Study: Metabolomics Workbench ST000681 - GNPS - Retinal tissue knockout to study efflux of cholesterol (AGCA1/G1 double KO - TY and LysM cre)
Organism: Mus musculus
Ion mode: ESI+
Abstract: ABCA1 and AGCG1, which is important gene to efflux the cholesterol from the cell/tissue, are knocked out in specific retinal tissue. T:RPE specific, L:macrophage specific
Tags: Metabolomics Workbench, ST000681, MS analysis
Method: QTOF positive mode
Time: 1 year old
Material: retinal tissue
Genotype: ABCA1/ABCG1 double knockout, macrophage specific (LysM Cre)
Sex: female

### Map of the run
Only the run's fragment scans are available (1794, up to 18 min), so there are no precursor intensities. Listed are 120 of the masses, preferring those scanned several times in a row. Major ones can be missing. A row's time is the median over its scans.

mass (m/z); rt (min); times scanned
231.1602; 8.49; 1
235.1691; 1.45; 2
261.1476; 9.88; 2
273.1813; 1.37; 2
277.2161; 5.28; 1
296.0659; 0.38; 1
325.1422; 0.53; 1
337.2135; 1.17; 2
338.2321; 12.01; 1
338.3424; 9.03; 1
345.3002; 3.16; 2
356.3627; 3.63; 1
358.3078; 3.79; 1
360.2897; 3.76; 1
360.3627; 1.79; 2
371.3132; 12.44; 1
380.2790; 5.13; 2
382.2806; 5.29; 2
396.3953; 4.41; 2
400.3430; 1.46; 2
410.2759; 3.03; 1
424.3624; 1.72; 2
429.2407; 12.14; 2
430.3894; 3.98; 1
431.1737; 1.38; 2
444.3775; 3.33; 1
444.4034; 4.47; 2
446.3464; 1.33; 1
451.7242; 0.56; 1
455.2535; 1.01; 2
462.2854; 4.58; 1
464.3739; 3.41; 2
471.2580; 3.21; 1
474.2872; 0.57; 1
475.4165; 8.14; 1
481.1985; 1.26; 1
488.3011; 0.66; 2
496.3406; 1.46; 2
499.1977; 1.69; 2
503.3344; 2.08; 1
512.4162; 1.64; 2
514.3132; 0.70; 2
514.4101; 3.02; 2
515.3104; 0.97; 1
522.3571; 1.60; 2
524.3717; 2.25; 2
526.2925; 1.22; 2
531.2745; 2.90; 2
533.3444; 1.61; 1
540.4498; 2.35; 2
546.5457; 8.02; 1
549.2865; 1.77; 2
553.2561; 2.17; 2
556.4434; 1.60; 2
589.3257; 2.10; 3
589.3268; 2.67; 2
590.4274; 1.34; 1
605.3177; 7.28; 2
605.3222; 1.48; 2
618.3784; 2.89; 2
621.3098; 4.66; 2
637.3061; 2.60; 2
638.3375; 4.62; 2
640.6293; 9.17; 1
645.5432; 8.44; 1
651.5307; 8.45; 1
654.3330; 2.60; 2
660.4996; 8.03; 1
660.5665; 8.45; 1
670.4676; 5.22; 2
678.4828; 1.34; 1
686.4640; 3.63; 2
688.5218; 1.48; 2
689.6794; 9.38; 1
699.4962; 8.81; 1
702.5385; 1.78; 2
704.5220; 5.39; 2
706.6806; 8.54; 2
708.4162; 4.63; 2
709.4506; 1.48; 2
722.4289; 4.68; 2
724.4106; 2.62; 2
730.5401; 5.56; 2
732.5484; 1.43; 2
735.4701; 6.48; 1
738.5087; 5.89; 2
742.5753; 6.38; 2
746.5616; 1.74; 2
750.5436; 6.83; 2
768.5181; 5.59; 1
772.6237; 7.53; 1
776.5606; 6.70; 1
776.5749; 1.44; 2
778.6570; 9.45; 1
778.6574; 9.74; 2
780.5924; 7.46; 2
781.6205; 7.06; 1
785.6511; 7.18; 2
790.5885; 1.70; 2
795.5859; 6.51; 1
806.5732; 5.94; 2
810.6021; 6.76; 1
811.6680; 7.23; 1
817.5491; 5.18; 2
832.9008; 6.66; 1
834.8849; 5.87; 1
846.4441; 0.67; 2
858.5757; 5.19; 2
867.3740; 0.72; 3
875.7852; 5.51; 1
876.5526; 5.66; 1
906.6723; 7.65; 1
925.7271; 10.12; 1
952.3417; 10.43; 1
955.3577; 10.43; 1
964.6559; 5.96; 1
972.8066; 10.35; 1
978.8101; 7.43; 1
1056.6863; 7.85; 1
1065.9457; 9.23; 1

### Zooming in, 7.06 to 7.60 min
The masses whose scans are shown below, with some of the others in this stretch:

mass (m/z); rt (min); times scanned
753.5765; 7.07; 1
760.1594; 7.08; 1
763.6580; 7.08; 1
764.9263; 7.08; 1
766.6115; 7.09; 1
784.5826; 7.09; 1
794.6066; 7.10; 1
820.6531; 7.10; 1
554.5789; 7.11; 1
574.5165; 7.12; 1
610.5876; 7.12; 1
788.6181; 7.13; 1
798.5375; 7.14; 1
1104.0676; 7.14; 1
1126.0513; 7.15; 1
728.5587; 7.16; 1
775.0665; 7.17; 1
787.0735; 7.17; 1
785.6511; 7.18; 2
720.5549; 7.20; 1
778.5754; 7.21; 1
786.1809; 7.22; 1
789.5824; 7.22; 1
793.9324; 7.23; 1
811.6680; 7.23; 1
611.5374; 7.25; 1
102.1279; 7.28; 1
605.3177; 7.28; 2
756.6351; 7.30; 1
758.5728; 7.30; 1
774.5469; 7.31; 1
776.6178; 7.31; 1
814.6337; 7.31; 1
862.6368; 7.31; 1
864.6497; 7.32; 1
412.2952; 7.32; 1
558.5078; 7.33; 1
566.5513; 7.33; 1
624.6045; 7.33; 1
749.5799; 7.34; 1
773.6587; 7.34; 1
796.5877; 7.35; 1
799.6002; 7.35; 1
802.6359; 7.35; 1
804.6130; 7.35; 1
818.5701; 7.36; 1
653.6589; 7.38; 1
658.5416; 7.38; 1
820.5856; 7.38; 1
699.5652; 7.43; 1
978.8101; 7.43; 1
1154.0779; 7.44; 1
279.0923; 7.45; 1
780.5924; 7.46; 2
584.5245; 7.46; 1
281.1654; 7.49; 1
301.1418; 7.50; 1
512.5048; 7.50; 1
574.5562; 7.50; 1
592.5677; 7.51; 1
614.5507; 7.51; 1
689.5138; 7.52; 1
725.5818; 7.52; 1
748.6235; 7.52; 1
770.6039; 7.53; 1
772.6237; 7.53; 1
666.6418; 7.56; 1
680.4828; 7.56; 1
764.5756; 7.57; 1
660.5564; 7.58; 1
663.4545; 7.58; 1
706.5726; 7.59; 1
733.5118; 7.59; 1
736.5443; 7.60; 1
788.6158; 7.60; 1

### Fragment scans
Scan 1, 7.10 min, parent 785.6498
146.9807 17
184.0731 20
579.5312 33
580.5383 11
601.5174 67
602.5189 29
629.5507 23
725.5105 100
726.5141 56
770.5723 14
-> Ion formula probably C45H90N2O6P+. This scan alone may not settle the call.

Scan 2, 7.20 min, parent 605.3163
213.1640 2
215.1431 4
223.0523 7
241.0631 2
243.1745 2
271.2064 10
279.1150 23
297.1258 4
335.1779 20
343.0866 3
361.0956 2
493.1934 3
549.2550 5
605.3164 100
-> Tentative: Bis (2,4-di-tert-butylphenyl) pentaerythritol diphosphite (C33H50O6P2, [M+H]+), c1(OP2OCC3(CO2)COP(Oc2ccc(C(C)(C)C)cc2C(C)(C)C)OC3)ccc(C(C)(C)C)cc1C(C)(C)C, or a close isomer.

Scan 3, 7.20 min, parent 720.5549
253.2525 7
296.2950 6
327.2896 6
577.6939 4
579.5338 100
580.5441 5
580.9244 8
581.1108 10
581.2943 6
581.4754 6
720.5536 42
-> Assigned product ions: 579.5338 C37H71O4+, 327.2896 C20H39O3+, 296.2950 C19H38NO+, 253.2525 C17H33O+. phosphatidylethanolamine; PE 34:0; C39H78NO8P; [M+H]+.

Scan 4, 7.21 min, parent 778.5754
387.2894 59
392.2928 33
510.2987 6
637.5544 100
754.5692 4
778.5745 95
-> Neutral losses: C2H8NO4P to 637.5544. Fragments: 510.2987 C27H45NO6P+, 387.2894 C25H39O3+. A weak lead: PE O-40:6, C45H80NO7P, [M+H]+.

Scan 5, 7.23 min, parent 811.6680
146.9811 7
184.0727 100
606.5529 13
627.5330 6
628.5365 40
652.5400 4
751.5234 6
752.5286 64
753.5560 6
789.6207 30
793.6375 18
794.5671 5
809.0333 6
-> Ion formula C47H92N2O6P+; adduct and structure open. This scan alone may not settle the call.

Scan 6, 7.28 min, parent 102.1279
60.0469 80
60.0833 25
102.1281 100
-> Ion formula probably C6H16N+.

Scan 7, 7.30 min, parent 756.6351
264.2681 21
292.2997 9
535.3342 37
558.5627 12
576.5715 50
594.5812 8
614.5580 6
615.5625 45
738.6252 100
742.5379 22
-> Assigned product ions: 738.6252 C44H84NO7+, 576.5715 C38H74NO2+, 264.2681 C18H34N+. Ion C44H86NO8+, likely [M+H]+ of C44H85NO8; structure open.

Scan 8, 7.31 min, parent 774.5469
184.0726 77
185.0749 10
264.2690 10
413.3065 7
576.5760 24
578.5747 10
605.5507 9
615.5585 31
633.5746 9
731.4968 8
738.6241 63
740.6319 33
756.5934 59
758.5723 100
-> Peaks explained: 731.4968 C43H72O7P+, 605.5507 C39H73O4+, 264.2690 C18H34N+, 184.0726 C5H15NO4P+. Precursor ion composition C45H77NO7P+; no structure assigned.

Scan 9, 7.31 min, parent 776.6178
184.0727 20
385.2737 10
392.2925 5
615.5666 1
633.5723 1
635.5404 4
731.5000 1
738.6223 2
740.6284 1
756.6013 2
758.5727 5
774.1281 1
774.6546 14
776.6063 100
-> Assigned ions: 385.2737 C25H37O3+, 184.0727 C5H15NO4P+. Level 3: PC 35:0 | C43H86NO8P | [M+H]+. Only the total of carbons and double bonds is known.

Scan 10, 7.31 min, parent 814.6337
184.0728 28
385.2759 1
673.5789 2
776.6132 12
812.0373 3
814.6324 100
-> Fragment formulas: 776.6132 C43H87NO8P+, 184.0728 C5H15NO4P+. Fragments are those of a phosphatidylcholine. Mass fits PC 38:2, C46H88NO8P, as [M+H]+.

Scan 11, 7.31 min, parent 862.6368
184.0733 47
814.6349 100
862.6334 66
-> Ion formula probably C50H89NO8P+.

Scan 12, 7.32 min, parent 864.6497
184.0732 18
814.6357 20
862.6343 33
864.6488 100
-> Fragments are those of a phosphatidylcholine. Mass fits PC 42:5, C50H90NO8P, as [M+H]+.

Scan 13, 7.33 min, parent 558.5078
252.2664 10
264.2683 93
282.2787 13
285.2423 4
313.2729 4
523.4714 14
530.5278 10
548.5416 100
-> Neutral losses: H2O + NH3 to 523.4714. Ion formula probably C33H68NO5+. This scan alone may not settle the call.

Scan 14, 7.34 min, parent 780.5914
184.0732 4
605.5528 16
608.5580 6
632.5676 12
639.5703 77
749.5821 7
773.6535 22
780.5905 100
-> Assigned product ions: 639.5703 C43H75O3+, 608.5580 C38H74NO4+, 184.0732 C5H15NO4P+. Ion formula C45H83NO7P+; adduct and structure open. Class: Glycerophospholipids.

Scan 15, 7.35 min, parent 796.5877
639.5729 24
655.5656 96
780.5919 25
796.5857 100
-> Assigned ions: 655.5656 C43H75O4+, 639.5729 C43H75O3+. phosphatidylethanolamine; PE 40:4; C45H82NO8P; [M+H]+.

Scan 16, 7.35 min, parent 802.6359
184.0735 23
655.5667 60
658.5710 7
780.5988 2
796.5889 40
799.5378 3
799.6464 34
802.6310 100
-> Assigned product ions: 655.5667 C43H75O4+, 184.0735 C5H15NO4P+. Ion formula probably C45H89NO8P+.

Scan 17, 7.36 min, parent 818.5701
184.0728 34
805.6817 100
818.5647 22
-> Appears at about the same time as scan 15, and together they fit one molecule, C45H82NO8P, as [M+H]+ there and [M+Na]+ here. The ion is then C45H82NNaO8P+.

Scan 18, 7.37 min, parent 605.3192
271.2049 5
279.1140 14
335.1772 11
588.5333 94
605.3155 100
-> Peaks explained: 335.1772 C19H28O3P+, 279.1140 C15H20O3P+, 271.2049 C19H27O+. Ion formula C33H51O6P2+; adduct and structure open.

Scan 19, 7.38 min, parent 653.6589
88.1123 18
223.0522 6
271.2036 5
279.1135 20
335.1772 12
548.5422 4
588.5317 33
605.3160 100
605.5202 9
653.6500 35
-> Likely inorganic or metal-containing ion. This scan alone may not settle the call.

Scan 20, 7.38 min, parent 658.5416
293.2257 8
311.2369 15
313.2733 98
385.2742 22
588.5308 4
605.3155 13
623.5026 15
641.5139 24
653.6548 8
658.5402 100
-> Fragment formulas: 641.5139 C41H69O5+, 623.5026 C41H67O4+, 385.2742 C25H37O3+, 313.2733 C19H37O3+. Fragments are those of a diacylglycerol. Mass fits DG 16:0_22:6, C41H68O5, as [M+NH4]+.

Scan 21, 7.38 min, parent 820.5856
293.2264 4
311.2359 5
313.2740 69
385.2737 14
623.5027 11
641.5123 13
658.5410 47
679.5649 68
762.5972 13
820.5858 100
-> Assigned product ions: 658.5410 C41H72NO5+, 385.2737 C25H37O3+, 313.2740 C19H37O3+. Fragments are those of a phosphatidylethanolamine. Mass fits PE 42:6, C47H82NO8P, as [M+H]+.

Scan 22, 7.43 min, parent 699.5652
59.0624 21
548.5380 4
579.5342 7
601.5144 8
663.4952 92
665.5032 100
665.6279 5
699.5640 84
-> Ion formula probably C43H75N2O5+. Another ion of the same compound would help confirm this. Much of the strong signal is not assigned to this ion.

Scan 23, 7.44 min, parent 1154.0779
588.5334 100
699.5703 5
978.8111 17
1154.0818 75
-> Ion formula probably C72H142N2NaO6+. Another ion of the same compound would help confirm this. Much of the strong signal is not assigned to this ion.

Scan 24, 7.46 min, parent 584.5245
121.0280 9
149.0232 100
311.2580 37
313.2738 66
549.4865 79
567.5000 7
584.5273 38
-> Peaks explained: 567.5000 C35H67O5+, 549.4865 C35H65O4+, 313.2738 C19H37O3+, 311.2580 C19H35O3+, 121.0280 C7H5O2+. DG 16:0_16:1, C35H66O5, [M+NH4]+; diacylglycerol by its class-specific fragments. Chain lengths come from the fragments; sn-positions and double-bond positions are open.

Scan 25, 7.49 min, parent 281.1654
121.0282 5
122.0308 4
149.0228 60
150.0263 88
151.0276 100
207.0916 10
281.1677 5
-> Ion formula probably C16H23O4+. The selected precursor is its M+2 isotope peak.

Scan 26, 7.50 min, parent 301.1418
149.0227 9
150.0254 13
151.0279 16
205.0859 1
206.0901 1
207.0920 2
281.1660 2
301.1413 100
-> Assigned ions: 205.0859 C12H13O3+, 149.0227 C8H5O3+. Ion formula C16H22NaO4+; adduct and structure open.

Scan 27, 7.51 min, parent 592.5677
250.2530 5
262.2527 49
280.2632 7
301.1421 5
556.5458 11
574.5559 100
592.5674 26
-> Ion formula C38H74NO3+; adduct and structure open.

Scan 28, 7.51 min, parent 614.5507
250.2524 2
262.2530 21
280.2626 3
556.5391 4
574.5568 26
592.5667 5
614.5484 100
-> Assigned product ions: 574.5568 C38H72NO2+, 280.2626 C18H34NO+, 262.2530 C18H32N+, 250.2524 C17H32N+. Ion C38H73NNaO3+, likely [M+Na]+ of C38H73NO3; structure open.

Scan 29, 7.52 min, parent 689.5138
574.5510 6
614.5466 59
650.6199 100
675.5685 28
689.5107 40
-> Likely inorganic or metal-containing ion.

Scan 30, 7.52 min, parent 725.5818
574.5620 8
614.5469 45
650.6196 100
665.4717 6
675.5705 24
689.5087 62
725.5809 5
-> Ion formula probably C45H77N2O5+. Another ion of the same compound would help confirm this. Much of the strong signal is not assigned to this ion.

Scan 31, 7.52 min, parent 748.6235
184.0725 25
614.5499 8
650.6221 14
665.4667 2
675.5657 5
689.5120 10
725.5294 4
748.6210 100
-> Fragments: 614.5499 C40H72NO3+, 184.0725 C5H15NO4P+. Lipid: PC O-34:0 (C42H86NO7P, [M+H]+).

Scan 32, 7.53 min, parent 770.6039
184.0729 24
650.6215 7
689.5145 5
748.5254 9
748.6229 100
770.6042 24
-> Comes out with scan 31, and the two masses fit one molecule, C42H86NO7P, as [M+H]+ there and [M+Na]+ here. That would make the ion C42H86NNaO7P+.

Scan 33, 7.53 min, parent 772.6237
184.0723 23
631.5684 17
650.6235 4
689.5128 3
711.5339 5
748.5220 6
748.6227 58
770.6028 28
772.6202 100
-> Fragment formulas: 631.5684 C41H75O4+, 184.0723 C5H15NO4P+. Ion formula probably C44H87NO7P+.

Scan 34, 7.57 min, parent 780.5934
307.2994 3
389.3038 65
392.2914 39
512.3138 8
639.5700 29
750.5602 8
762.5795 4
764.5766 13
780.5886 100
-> Assigned product ions: 639.5700 C43H75O3+, 512.3138 C27H47NO6P+, 392.2914 C20H43NO4P+, 389.3038 C25H41O3+. A weak lead: PE O-40:5, C45H82NO7P, [M+H]+.

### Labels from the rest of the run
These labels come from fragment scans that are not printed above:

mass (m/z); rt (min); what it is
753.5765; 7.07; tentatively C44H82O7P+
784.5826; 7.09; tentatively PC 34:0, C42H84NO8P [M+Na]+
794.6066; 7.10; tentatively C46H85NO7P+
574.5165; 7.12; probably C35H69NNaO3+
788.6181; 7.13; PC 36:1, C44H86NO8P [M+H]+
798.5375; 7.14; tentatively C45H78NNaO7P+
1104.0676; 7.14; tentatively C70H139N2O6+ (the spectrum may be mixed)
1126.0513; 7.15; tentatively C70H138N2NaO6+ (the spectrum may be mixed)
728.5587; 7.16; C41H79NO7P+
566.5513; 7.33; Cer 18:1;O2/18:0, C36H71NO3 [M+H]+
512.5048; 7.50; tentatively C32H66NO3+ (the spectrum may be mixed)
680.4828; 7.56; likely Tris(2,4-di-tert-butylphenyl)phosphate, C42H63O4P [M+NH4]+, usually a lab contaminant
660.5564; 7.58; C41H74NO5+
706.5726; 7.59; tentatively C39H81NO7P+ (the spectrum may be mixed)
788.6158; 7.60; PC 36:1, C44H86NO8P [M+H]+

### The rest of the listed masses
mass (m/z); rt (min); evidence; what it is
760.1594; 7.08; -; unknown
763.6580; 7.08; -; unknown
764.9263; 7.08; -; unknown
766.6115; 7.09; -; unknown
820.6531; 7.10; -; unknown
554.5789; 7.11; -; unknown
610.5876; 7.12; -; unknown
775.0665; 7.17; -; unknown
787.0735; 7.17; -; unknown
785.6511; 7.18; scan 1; tentatively C45H90N2O6P+
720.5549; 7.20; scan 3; PE 34:0, C39H78NO8P [M+H]+
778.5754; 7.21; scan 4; tentatively PE O-40:6, C45H80NO7P [M+H]+
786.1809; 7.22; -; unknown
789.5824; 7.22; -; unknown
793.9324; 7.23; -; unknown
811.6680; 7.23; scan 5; probably C47H92N2O6P+
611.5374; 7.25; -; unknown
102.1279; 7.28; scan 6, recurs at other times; tentatively C6H16N+ (perhaps background, or a peak's tail)
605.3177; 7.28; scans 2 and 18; tentatively Bis (2,4-di-tert-butylphenyl) pentaerythritol diphosphite or an isomer, C33H50O6P2 [M+H]+, usually a lab contaminant
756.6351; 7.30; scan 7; probably C44H85NO8 [M+H]+
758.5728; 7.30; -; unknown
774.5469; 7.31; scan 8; C45H77NO7P+
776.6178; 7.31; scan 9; PC 35:0, C43H86NO8P [M+H]+
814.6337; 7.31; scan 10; PC 38:2, C46H88NO8P [M+H]+
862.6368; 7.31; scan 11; tentatively C50H89NO8P+
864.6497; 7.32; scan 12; PC 42:5, C50H90NO8P [M+H]+
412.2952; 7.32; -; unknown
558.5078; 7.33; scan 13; tentatively C33H68NO5+
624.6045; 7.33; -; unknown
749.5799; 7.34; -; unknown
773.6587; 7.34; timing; probably [M+NH4]+ of the molecule that gives 756.6351 (C44H85NO8)
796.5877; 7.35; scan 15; PE 40:4, C45H82NO8P [M+H]+
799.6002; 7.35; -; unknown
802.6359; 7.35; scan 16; tentatively C45H89NO8P+
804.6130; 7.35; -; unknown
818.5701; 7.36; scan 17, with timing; probably [M+Na]+ of the molecule that gives 796.5877 (PE 40:4)
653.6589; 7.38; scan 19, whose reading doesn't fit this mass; unknown
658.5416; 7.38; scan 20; DG 16:0_22:6, C41H68O5 [M+NH4]+
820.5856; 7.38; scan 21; PE 42:6, C47H82NO8P [M+H]+
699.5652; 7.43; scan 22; tentatively C43H75N2O5+ (the spectrum may be mixed)
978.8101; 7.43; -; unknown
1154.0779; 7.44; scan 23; tentatively C72H142N2NaO6+ (the spectrum may be mixed)
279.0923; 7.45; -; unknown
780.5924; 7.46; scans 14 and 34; tentatively PE O-40:5, C45H82NO7P [M+H]+
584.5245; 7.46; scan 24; DG 16:0_16:1, C35H66O5 [M+NH4]+
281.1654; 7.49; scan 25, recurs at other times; perhaps an isotope peak of C16H23O4+ (perhaps background, or a peak's tail)
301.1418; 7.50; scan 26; probably C16H22NaO4+
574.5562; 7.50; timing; probably [M+H-H2O]+ of the molecule that gives 614.5507 (C38H73NO3)
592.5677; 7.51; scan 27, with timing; probably [M+H]+ of the molecule that gives 614.5507 (C38H73NO3)
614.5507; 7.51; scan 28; probably C38H73NO3 [M+Na]+
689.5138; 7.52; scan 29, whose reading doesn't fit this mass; unknown
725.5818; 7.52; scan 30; tentatively C45H77N2O5+ (the spectrum may be mixed)
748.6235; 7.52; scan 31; PC O-34:0, C42H86NO7P [M+H]+
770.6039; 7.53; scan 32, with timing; probably [M+Na]+ of the molecule that gives 748.6235 (PC O-34:0)
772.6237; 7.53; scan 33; tentatively C44H87NO7P+
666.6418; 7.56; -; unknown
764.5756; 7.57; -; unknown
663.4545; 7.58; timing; probably [M+H]+ of the molecule that gives 680.4828 (likely Tris(2,4-di-tert-butylphenyl)phosphate), usually a lab contaminant
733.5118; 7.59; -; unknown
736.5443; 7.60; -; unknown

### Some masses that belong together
- At 7.30 min, 2 masses probably come from one molecule, C44H85NO8: 756.6351 [M+H]+ and 773.6587 [M+NH4]+.
- At 7.35 min, 2 masses probably come from one molecule, PE 40:4 (C45H82NO8P): 796.5877 [M+H]+ and 818.5701 [M+Na]+.
- At 7.51 min, 3 masses probably come from one molecule, C38H73NO3: 614.5507 [M+Na]+, 592.5677 [M+H]+ and 574.5562 [M+H-H2O]+.
- At 7.52 min, 2 masses probably come from one molecule, PC O-34:0 (C42H86NO7P): 748.6235 [M+H]+ and 770.6039 [M+Na]+.
- At 7.56 min, 2 masses probably come from one molecule, likely Tris(2,4-di-tert-butylphenyl)phosphate (C42H63O4P), usually a lab contaminant: 680.4828 [M+NH4]+ and 663.4545 [M+H]+.